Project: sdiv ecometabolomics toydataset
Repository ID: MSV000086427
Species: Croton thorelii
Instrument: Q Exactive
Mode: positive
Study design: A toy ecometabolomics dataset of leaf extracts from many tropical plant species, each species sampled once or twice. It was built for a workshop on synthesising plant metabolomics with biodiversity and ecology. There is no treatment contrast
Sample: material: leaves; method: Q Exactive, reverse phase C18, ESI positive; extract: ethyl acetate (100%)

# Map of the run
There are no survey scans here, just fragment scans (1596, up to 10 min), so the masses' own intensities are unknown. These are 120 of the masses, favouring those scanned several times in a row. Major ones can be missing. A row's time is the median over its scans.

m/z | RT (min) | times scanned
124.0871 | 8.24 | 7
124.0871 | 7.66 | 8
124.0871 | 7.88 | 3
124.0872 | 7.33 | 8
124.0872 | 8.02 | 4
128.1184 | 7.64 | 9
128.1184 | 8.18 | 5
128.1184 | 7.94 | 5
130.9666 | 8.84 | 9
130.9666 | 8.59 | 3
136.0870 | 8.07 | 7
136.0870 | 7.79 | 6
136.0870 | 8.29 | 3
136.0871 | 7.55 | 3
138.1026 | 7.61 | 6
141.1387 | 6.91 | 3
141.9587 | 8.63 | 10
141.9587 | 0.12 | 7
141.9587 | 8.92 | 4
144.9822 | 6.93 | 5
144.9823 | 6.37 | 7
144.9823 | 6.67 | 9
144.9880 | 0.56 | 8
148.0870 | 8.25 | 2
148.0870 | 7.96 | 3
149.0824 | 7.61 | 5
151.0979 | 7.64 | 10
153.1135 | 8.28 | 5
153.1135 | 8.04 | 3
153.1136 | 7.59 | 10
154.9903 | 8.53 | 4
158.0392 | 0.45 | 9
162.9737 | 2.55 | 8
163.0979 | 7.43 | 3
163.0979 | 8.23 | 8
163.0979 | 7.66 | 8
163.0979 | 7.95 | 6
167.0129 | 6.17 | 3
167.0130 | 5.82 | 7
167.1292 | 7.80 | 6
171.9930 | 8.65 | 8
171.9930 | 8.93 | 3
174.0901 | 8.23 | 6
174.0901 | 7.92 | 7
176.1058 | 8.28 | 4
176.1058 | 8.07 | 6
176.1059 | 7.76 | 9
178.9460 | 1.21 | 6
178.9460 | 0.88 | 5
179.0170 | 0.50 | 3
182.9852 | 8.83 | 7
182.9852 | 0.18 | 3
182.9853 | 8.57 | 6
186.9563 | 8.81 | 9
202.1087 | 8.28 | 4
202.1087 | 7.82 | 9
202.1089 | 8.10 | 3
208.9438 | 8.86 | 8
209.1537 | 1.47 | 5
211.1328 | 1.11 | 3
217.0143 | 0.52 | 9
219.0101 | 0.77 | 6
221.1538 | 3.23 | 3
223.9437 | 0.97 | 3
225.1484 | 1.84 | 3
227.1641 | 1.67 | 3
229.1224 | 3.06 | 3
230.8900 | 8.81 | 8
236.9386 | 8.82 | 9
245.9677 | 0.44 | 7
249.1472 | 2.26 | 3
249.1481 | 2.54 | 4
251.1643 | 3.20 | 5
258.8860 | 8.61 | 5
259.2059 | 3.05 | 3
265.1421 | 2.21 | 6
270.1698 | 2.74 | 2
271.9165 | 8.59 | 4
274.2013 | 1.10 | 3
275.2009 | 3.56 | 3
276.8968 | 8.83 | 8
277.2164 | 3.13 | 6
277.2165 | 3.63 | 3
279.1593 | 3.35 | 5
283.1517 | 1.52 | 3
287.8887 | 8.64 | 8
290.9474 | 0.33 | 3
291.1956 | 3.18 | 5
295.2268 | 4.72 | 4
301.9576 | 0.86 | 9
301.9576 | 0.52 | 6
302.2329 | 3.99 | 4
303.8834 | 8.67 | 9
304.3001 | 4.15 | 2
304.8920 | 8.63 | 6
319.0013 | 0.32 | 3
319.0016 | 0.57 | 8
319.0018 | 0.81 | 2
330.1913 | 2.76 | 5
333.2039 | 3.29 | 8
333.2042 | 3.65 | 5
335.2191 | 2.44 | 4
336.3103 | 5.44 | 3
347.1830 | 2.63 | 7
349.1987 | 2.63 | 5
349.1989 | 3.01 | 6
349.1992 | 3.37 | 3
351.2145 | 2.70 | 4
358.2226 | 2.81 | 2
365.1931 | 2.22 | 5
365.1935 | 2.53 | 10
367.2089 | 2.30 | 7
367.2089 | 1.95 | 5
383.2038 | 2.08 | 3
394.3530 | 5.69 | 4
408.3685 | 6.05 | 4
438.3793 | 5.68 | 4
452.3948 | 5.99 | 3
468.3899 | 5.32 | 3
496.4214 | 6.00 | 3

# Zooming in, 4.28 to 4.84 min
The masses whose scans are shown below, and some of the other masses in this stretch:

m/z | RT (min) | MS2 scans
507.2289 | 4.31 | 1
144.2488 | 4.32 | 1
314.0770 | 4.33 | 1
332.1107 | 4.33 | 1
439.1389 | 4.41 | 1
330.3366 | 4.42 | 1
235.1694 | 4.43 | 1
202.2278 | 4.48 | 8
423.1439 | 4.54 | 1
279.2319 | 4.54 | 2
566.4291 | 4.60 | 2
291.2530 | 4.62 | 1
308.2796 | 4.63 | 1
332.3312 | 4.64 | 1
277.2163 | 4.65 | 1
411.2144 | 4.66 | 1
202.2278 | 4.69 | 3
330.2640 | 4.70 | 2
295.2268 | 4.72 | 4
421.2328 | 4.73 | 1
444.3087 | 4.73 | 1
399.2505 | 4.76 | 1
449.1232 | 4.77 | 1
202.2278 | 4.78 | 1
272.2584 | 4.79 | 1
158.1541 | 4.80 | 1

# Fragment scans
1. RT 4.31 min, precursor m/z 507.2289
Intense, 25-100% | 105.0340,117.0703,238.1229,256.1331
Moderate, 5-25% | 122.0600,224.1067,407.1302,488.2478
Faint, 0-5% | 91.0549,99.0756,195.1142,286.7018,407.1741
[M+H]+ of Asperphenamate (C32H30N2O4); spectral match. O=C(NC(COC(=O)C(Cc1ccccc1)NC(=O)c1ccccc1)Cc1ccccc1)c1ccccc1. Compound class: Organic acids and derivatives / Carboxylic acids and derivatives.
Peaks:
  m/z 91.0549 C7H7+ benzyl/tropylium
  m/z 105.0340 C7H5O+ benzoyl
  m/z 117.0703 C9H9+
  m/z 122.0600 C7H8NO+ (piece *NC(=O)c1ccccc1)
  m/z 224.1067 C15H14NO+ (piece *C(Cc1ccccc1)NC(=O)c1ccccc1)
  m/z 238.1229 C16H16NO+ (piece *CC(Cc1ccccc1)NC(=O)c1ccccc1)
  m/z 256.1331 C16H18NO2+

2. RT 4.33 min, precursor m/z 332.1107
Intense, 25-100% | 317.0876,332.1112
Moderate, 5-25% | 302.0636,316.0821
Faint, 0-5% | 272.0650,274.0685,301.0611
Formula: undetermined. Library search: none.

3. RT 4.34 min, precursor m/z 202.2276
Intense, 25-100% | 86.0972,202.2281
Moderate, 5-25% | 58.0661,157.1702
Composition C11H28N3+; not identified further. Class: Organonitrogen compounds.
Peaks:
  m/z 58.0661 C3H8N+
  m/z 86.0972 C5H12N+
  m/z 157.1702 C9H21N2+ (C2H7N lost)
  m/z 202.2281 C11H28N3+ precursor
Chance of each structure for C11H27N3 [M+H]+:
  51% 2,6,10-Trimethyl-2,6,10-triazaundecane, CN(C)CCCN(C)CCCN(C)C
  49% not listed

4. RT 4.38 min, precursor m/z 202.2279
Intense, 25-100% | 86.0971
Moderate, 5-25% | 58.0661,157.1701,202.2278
Composition C11H28N3+; not identified further. Class: Organonitrogen compounds.
Peaks:
  m/z 58.0661 C3H8N+
  m/z 86.0971 C5H12N+
  m/z 157.1701 C9H21N2+ (C2H7N lost)
  m/z 202.2278 C11H28N3+ precursor
Chance of each structure for C11H27N3 [M+H]+:
  51% 2,6,10-Trimethyl-2,6,10-triazaundecane, CN(C)CCCN(C)CCCN(C)C
  49% not listed

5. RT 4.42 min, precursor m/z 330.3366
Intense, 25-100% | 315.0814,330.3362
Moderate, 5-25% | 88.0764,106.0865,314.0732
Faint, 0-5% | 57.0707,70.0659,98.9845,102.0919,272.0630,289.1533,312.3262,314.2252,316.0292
Composition C20H44NO2+; not identified further.

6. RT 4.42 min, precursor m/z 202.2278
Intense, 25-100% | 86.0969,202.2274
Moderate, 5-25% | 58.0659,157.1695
Composition C11H28N3+; not identified further. Class: Organonitrogen compounds.
Peaks:
  m/z 58.0659 C3H8N+
  m/z 86.0969 C5H12N+
  m/z 157.1695 C9H21N2+ (C2H7N lost)
  m/z 202.2274 C11H28N3+ precursor
Chance of each structure for C11H27N3 [M+H]+:
  51% 2,6,10-Trimethyl-2,6,10-triazaundecane, CN(C)CCCN(C)CCCN(C)C
  49% not listed

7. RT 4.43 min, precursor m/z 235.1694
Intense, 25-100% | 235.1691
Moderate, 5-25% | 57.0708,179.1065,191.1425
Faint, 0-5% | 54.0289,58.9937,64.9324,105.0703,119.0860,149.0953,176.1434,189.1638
Ion C15H23O2+, likely [M+H]+ of C15H22O2; structure open.
Peaks:
  m/z 57.0708 C4H9+
  m/z 105.0703 C8H9+
  m/z 119.0860 C9H11+
  m/z 179.1065 C11H15O2+ (C4H8 lost)
  m/z 189.1638 C14H21+ (CH2O2 lost)
  m/z 235.1691 C15H23O2+ precursor
Chance of each structure for C15H22O2 [M+H]+:
  47% 3,5-Ditert-butyl-4-hydroxybenzaldehyde, CC(C)(C)c1cc(C=O)cc(C(C)(C)C)c1O
  53% not listed

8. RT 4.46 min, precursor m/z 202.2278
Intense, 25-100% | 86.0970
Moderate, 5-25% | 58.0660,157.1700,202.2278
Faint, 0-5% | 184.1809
Composition C11H28N3+; not identified further. Class: Organonitrogen compounds.
Peaks:
  m/z 58.0660 C3H8N+
  m/z 86.0970 C5H12N+
  m/z 157.1700 C9H21N2+ (C2H7N lost)
  m/z 202.2278 C11H28N3+ precursor
Chance of each structure for C11H27N3 [M+H]+:
  51% 2,6,10-Trimethyl-2,6,10-triazaundecane, CN(C)CCCN(C)CCCN(C)C
  49% not listed

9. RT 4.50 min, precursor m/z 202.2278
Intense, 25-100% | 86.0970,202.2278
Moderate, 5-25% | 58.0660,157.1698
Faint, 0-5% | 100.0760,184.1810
Composition C11H28N3+; not identified further. Class: Organonitrogen compounds.
Peaks:
  m/z 58.0660 C3H8N+
  m/z 86.0970 C5H12N+
  m/z 157.1698 C9H21N2+ (C2H7N lost)
  m/z 202.2278 C11H28N3+ precursor
Chance of each structure for C11H27N3 [M+H]+:
  51% 2,6,10-Trimethyl-2,6,10-triazaundecane, CN(C)CCCN(C)CCCN(C)C
  49% not listed

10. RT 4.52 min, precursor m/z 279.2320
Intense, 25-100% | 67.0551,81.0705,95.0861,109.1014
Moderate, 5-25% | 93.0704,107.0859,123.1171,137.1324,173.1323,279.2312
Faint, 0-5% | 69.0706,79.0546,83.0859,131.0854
Composition C18H31O2+; not identified further. Class: Fatty Acyls.
Peaks:
  m/z 67.0551 C5H7+
  m/z 69.0706 C5H9+
  m/z 79.0546 C6H7+
  m/z 81.0705 C6H9+
  m/z 83.0859 C6H11+
  m/z 93.0704 C7H9+
  m/z 95.0861 C7H11+
  m/z 107.0859 C8H11+
  m/z 109.1014 C8H13+
  m/z 123.1171 C9H15+
  m/z 131.0854 C10H11+
  m/z 137.1324 C10H17+
  m/z 279.2312 C18H31O2+ precursor

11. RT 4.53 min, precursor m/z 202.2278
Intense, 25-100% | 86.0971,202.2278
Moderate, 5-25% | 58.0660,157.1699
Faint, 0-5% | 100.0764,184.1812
Composition C11H28N3+; not identified further. Class: Organonitrogen compounds.
Peaks:
  m/z 58.0660 C3H8N+
  m/z 86.0971 C5H12N+
  m/z 157.1699 C9H21N2+ (C2H7N lost)
  m/z 202.2278 C11H28N3+ precursor
Chance of each structure for C11H27N3 [M+H]+:
  51% 2,6,10-Trimethyl-2,6,10-triazaundecane, CN(C)CCCN(C)CCCN(C)C
  49% not listed

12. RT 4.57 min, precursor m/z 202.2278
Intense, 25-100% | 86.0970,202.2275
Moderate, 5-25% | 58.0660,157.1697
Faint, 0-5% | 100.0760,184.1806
Composition C11H28N3+; not identified further. Class: Organonitrogen compounds.
Peaks:
  m/z 58.0660 C3H8N+
  m/z 86.0970 C5H12N+
  m/z 157.1697 C9H21N2+ (C2H7N lost)
  m/z 202.2275 C11H28N3+ precursor
Chance of each structure for C11H27N3 [M+H]+:
  51% 2,6,10-Trimethyl-2,6,10-triazaundecane, CN(C)CCCN(C)CCCN(C)C
  49% not listed

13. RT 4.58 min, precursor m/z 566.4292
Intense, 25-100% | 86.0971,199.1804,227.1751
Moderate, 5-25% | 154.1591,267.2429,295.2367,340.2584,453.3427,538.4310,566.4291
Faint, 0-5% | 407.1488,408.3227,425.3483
Ion C30H56N5O5+, likely [M+H]+ of C30H55N5O5; structure open. Class: Carboxylic acids and derivatives.
Peaks:
  m/z 86.0971 C5H12N+
  m/z 154.1591 C10H20N+
  m/z 199.1804 C11H23N2O+
  m/z 566.4291 C30H56N5O5+ precursor
Chance of each structure for C30H55N5O5 [M+H]+:
  19% CC(C)CC1NC(=O)C(CC(C)C)NC(=O)C(CC(C)C)NC(=O)C(CC(C)C)NC(=O)C(CC(C)C)NC1=O
  13% Viscumamide, CCC(C)C1NC(=O)C(CC(C)C)NC(=O)C(C(C)CC)NC(=O)C(CC(C)C)NC(=O)C(CC(C)C)NC1=O
  7% Clavatustide C, CCC(C)C1NC(=O)C(CC(C)C)NC(=O)C(CC(C)C)NC(=O)C(CC(C)C)NC(=O)C(C(C)CC)NC1=O
  7% Cyclo-(L-Ile-Leu-Leu-Leu-Leu), CCC(C)C1NC(=O)C(CC(C)C)NC(=O)C(CC(C)C)NC(=O)C(CC(C)C)NC(=O)C(CC(C)C)NC1=O
  54% not listed

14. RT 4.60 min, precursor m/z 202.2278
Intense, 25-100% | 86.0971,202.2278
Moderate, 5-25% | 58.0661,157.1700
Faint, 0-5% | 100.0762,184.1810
Composition C11H28N3+; not identified further. Class: Organonitrogen compounds.
Peaks:
  m/z 58.0661 C3H8N+
  m/z 86.0971 C5H12N+
  m/z 157.1700 C9H21N2+ (C2H7N lost)
  m/z 202.2278 C11H28N3+ precursor
Chance of each structure for C11H27N3 [M+H]+:
  51% 2,6,10-Trimethyl-2,6,10-triazaundecane, CN(C)CCCN(C)CCCN(C)C
  49% not listed

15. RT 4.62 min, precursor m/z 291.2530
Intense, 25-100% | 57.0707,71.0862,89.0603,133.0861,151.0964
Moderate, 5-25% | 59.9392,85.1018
[M+H]+ of C16H34O4; probably 2-[2-(2-decoxyethoxy)ethoxy]ethanol, CCCCCCCCCCOCCOCCOCCO or a near isomer. Class: Organooxygen compounds.
Peaks:
  m/z 57.0707 C4H9+
  m/z 71.0862 C5H11+
  m/z 85.1018 C6H13+
  m/z 151.0964 C6H15O4+

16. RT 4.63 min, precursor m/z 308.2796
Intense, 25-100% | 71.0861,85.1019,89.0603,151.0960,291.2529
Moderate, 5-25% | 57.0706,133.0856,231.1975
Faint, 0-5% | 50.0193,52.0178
Elutes with scan 15, and the two masses fit one molecule, C16H34O4, as [M+H]+ there and [M+NH4]+ here. That would make the ion C16H38NO4+.
Peaks:
  m/z 57.0706 C4H9+
  m/z 71.0861 C5H11+
  m/z 85.1019 C6H13+
  m/z 151.0960 C6H15O4+
  m/z 291.2529 C16H35O4+ (NH3 lost)
Chance of each structure for C16H34O4 [M+NH4]+:
  49% 2-[2-(2-decoxyethoxy)ethoxy]ethanol, CCCCCCCCCCOCCOCCOCCO
  14% 2-[2-[2-(8-methylnonoxy)ethoxy]ethoxy]ethanol, CC(C)CCCCCCCOCCOCCOCCO
  6% 2-[2-[2-(3-methylnonoxy)ethoxy]ethoxy]ethanol, CCCCCCC(C)CCOCCOCCOCCO
  4% 2-[2-[2-(7-methylnonoxy)ethoxy]ethoxy]ethanol, CCC(C)CCCCCCOCCOCCOCCO
  27% not listed

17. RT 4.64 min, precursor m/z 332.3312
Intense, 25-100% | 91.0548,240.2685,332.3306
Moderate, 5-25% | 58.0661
Benzyl-dimethyl-tetradecylammonium, CCCCCCCCCCCCCC[N+](C)(C)Cc1ccccc1 or a close isomer (C23H42N, [M]+). Class: Benzene and substituted derivatives.
Peaks:
  m/z 58.0661 C3H8N+
  m/z 91.0548 C7H7+
  m/z 240.2685 C16H34N+ (C7H8 lost)
  m/z 332.3306 C23H42N+ precursor

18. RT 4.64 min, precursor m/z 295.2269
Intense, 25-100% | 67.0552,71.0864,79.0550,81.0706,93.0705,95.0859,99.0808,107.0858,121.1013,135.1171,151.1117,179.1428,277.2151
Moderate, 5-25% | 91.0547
Ion C18H31O3+, likely [M+H]+ of C18H30O3; structure open.
Peaks:
  m/z 67.0552 C5H7+
  m/z 71.0864 C5H11+
  m/z 79.0550 C6H7+
  m/z 81.0706 C6H9+
  m/z 91.0547 C7H7+
  m/z 93.0705 C7H9+
  m/z 95.0859 C7H11+
  m/z 99.0808 C6H11O+
  m/z 107.0858 C8H11+
  m/z 121.1013 C9H13+
  m/z 135.1171 C10H15+
  m/z 151.1117 C10H15O+
  m/z 179.1428 C12H19O+

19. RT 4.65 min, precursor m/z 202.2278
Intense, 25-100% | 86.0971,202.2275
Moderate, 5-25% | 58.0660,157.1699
Composition C11H28N3+; not identified further. Class: Organonitrogen compounds.
Peaks:
  m/z 58.0660 C3H8N+
  m/z 86.0971 C5H12N+
  m/z 157.1699 C9H21N2+ (C2H7N lost)
  m/z 202.2275 C11H28N3+ precursor
Chance of each structure for C11H27N3 [M+H]+:
  51% 2,6,10-Trimethyl-2,6,10-triazaundecane, CN(C)CCCN(C)CCCN(C)C
  49% not listed

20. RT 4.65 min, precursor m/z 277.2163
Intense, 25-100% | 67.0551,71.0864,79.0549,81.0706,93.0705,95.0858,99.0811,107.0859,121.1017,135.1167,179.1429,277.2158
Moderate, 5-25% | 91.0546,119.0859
Appears at about the same time as scan 18, and the two masses fit one molecule, C18H30O3, as [M+H]+ there and [M+H-H2O]+ here. The ion is then C18H29O2+.
Peaks:
  m/z 67.0551 C5H7+
  m/z 71.0864 C5H11+
  m/z 79.0549 C6H7+
  m/z 81.0706 C6H9+
  m/z 91.0546 C7H7+
  m/z 93.0705 C7H9+
  m/z 95.0858 C7H11+
  m/z 99.0811 C6H11O+
  m/z 107.0859 C8H11+
  m/z 119.0859 C9H11+
  m/z 121.1017 C9H13+
  m/z 135.1167 C10H15+
  m/z 179.1429 C12H19O+ (C6H10O lost)
  m/z 277.2158 C18H29O2+ precursor

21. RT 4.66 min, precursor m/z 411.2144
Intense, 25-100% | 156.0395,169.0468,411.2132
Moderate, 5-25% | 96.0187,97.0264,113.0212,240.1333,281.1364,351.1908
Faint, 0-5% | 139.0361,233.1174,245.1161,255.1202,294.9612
Tentative composition C23H32NaO5+.
Peaks:
  m/z 97.0264 C3H6NaO2+
  m/z 113.0212 C3H6NaO3+
  m/z 139.0361 C5H8NaO3+
  m/z 169.0468 C6H10NaO4+
  m/z 233.1174 C14H17O3+
  m/z 245.1161 C13H18NaO3+
  m/z 255.1202 C11H20NaO5+
  m/z 281.1364 C13H22NaO5+
  m/z 411.2132 C23H32NaO5+ precursor
Chance of each structure for C23H32O5 [M+Na]+:
  13% 11alpha,17beta-Dihydroxyandrost-4-en-3-one diacetate, CC(=O)OC1CC2(C)C(OC(C)=O)CCC2C2CCC3=CC(=O)CCC3(C)C12
  9% CC(=O)OC1CCC2(C)C(=CC(=O)C3C2CCC2(C)C(OC(C)=O)CCC32)C1
  7% 6beta,17beta-Dihydroxyandrost-4-en-3-one diacetate, CC(=O)OC1CC2C(CCC3(C)C(OC(C)=O)CCC23)C2(C)CCC(=O)C=C12
  71% not listed

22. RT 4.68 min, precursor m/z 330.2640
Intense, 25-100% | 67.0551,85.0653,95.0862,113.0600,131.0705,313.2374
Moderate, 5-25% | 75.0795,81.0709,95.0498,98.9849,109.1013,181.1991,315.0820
Ion C18H36NO4+, likely [M+NH4]+ of C18H32O4; structure open.
Peaks:
  m/z 67.0551 C5H7+
  m/z 81.0709 C6H9+
  m/z 85.0653 C5H9O+
  m/z 95.0498 C6H7O+
  m/z 95.0862 C7H11+
  m/z 109.1013 C8H13+
  m/z 113.0600 C6H9O2+
  m/z 131.0705 C6H11O3+
  m/z 313.2374 C18H33O4+ (NH3 lost)

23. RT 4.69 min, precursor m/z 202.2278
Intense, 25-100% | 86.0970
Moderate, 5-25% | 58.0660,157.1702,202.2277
Composition C11H28N3+; not identified further. Class: Organonitrogen compounds.
Peaks:
  m/z 58.0660 C3H8N+
  m/z 86.0970 C5H12N+
  m/z 157.1702 C9H21N2+ (C2H7N lost)
  m/z 202.2277 C11H28N3+ precursor
Chance of each structure for C11H27N3 [M+H]+:
  51% 2,6,10-Trimethyl-2,6,10-triazaundecane, CN(C)CCCN(C)CCCN(C)C
  49% not listed

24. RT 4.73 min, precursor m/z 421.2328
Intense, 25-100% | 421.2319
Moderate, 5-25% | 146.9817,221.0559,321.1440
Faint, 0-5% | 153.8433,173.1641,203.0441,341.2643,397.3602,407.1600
Ion C18H39NaO7P+, likely [M+Na]+ of C18H39O7P; structure open. Class: Organic phosphoric acids and derivatives.
Peaks:
  m/z 146.9817 C2H5NaO4P+
  m/z 203.0441 C6H13NaO4P+
  m/z 221.0559 C6H15NaO5P+
  m/z 321.1440 C12H27NaO6P+
  m/z 421.2319 C18H39NaO7P+ precursor
Chance of each structure for C18H39O7P [M+Na]+:
  17% Tri(butoxyethyl)phosphate, CCCCOCCOP(=O)(OCCOCCCC)OCCOCCCC
  83% not listed

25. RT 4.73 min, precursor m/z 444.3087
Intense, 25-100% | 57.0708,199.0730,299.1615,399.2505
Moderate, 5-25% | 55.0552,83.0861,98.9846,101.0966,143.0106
Ion C20H47NO7P+, likely [M+NH4]+ of C20H43O7P; structure open. Class: Organic phosphoric acids and derivatives.
Peaks:
  m/z 55.0552 C4H7+
  m/z 57.0708 C4H9+
  m/z 83.0861 C6H11+
  m/z 98.9846 H4O4P+
  m/z 101.0966 C6H13O+
  m/z 143.0106 C2H8O5P+
  m/z 199.0730 C6H16O5P+
  m/z 399.2505 C18H40O7P+ (C2H7N lost)

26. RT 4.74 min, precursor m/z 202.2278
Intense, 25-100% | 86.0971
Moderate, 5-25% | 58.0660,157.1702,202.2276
Composition C11H28N3+; not identified further. Class: Organonitrogen compounds.
Peaks:
  m/z 58.0660 C3H8N+
  m/z 86.0971 C5H12N+
  m/z 157.1702 C9H21N2+ (C2H7N lost)
  m/z 202.2276 C11H28N3+ precursor
Chance of each structure for C11H27N3 [M+H]+:
  51% 2,6,10-Trimethyl-2,6,10-triazaundecane, CN(C)CCCN(C)CCCN(C)C
  49% not listed

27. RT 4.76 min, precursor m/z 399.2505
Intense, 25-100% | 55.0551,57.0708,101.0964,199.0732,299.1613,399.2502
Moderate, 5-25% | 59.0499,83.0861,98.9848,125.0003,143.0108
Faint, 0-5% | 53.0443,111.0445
Elutes with scan 24, and together they fit one molecule, C18H39O7P, as [M+Na]+ there and [M+H]+ here. [M+H]+, C18H39O7P, CCCCOCCOP(=O)(OCCOCCCC)OCCOCCCC, Tri(butoxyethyl)phosphate [level 2]. Class: Organic acids and derivatives / Organic phosphoric acids and derivatives.
Peaks:
  m/z 55.0551 C4H7+
  m/z 57.0708 C4H9+
  m/z 59.0499 C3H7O+
  m/z 83.0861 C6H11+
  m/z 98.9848 H4O4P+
  m/z 101.0964 C6H13O+
  m/z 125.0003 C2H6O4P+
  m/z 143.0108 C2H8O5P+
  m/z 199.0732 C6H16O5P+
  m/z 399.2502 C18H40O7P+ precursor

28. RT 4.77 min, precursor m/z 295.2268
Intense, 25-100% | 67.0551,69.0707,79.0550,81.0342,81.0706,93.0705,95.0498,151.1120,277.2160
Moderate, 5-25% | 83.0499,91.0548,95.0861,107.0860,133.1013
Tentatively the lipid FA 18:3;O (C18H30O3, [M+H]+).
Peaks:
  m/z 67.0551 C5H7+
  m/z 69.0707 C5H9+
  m/z 79.0550 C6H7+
  m/z 81.0342 C5H5O+
  m/z 81.0706 C6H9+
  m/z 83.0499 C5H7O+
  m/z 91.0548 C7H7+
  m/z 93.0705 C7H9+
  m/z 95.0498 C6H7O+
  m/z 95.0861 C7H11+
  m/z 107.0860 C8H11+
  m/z 133.1013 C10H13+
  m/z 151.1120 C10H15O+
  m/z 277.2160 C18H29O2+ (H2O lost)

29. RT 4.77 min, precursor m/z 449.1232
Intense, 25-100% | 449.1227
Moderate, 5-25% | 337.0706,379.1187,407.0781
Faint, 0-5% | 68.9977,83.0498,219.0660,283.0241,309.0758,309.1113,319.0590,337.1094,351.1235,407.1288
Precursor loses C3H6 to 407.0781. Low-mass fragments fit 83.0498 C5H7O+. Formula: undetermined. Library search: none.

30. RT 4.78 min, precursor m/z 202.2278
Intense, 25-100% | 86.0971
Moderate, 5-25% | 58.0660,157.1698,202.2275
Composition C11H28N3+; not identified further. Class: Organonitrogen compounds.
Peaks:
  m/z 58.0660 C3H8N+
  m/z 86.0971 C5H12N+
  m/z 157.1698 C9H21N2+ (C2H7N lost)
  m/z 202.2275 C11H28N3+ precursor
Chance of each structure for C11H27N3 [M+H]+:
  51% 2,6,10-Trimethyl-2,6,10-triazaundecane, CN(C)CCCN(C)CCCN(C)C
  49% not listed

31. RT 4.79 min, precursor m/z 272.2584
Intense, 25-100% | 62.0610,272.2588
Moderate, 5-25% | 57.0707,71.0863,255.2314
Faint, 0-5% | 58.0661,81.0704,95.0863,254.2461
Level 3: NAE 14:0 | C16H33NO2 | [M+H]+.
Peaks:
  m/z 57.0707 C4H9+
  m/z 62.0610 C2H8NO+
  m/z 71.0863 C5H11+
  m/z 272.2588 C16H34NO2+ precursor

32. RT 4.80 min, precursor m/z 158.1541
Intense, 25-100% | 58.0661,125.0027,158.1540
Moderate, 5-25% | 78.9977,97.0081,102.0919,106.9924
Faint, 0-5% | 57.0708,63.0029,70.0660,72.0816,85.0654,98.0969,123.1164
Tentative composition C9H20NO+. The call may need more than this one scan.

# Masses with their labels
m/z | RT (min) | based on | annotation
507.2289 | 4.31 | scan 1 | putatively Asperphenamate, C32H30N2O4 [M+H]+
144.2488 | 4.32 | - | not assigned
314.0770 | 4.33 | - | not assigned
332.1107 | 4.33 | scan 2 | not assigned
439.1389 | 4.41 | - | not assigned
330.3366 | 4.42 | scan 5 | probably C20H44NO2+
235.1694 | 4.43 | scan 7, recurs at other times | probably C15H22O2 [M+H]+ (perhaps background, or a peak's tail)
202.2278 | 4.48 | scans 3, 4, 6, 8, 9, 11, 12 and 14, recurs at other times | C11H28N3+ (perhaps background, or a peak's tail)
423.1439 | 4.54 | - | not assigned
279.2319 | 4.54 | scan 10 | C18H31O2+
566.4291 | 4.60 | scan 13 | probably C30H55N5O5 [M+H]+
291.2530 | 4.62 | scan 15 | likely 2-[2-(2-decoxyethoxy)ethoxy]ethanol or an isomer, C16H34O4 [M+H]+, usually a lab contaminant
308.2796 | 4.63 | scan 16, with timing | probably [M+NH4]+ of the molecule that gives 291.2530 (likely 2-[2-(2-decoxyethoxy)ethoxy]ethanol or an isomer), usually a lab contaminant
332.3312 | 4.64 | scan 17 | Benzyl-dimethyl-tetradecylammonium or an isomer, C23H42N [M]+, usually a lab contaminant
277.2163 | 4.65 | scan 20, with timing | probably [M+H-H2O]+ of the molecule that gives 295.2268 (tentatively FA 18:3;O)
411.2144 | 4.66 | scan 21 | tentatively C23H32NaO5+
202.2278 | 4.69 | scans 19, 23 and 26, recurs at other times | C11H28N3+ (perhaps background, or a peak's tail)
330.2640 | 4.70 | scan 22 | probably C18H32O4 [M+NH4]+
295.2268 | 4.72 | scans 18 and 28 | tentatively FA 18:3;O, C18H30O3 [M+H]+
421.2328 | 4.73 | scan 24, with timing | probably [M+Na]+ of the molecule that gives 399.2505 (putatively Tri(butoxyethyl)phosphate), usually a lab contaminant
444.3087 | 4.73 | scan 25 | probably C20H43O7P [M+NH4]+
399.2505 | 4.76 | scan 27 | putatively Tri(butoxyethyl)phosphate, C18H39O7P [M+H]+, usually a lab contaminant
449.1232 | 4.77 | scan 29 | not assigned
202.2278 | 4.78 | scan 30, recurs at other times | C11H28N3+ (perhaps background, or a peak's tail)
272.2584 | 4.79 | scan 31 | NAE 14:0, C16H33NO2 [M+H]+
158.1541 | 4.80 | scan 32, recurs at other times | tentatively C9H20NO+ (perhaps background, or a peak's tail)

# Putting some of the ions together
- At 4.62 min, 2 masses probably come from one molecule, likely 2-[2-(2-decoxyethoxy)ethoxy]ethanol or an isomer (C16H34O4), usually a lab contaminant: 291.2530 [M+H]+ and 308.2796 [M+NH4]+.
- At 4.72 min, 2 masses probably come from one molecule, tentatively FA 18:3;O (C18H30O3): 295.2268 [M+H]+ and 277.2163 [M+H-H2O]+.
- At 4.76 min, 2 masses probably come from one molecule, putatively Tri(butoxyethyl)phosphate (C18H39O7P), usually a lab contaminant: 399.2505 [M+H]+ and 421.2328 [M+Na]+.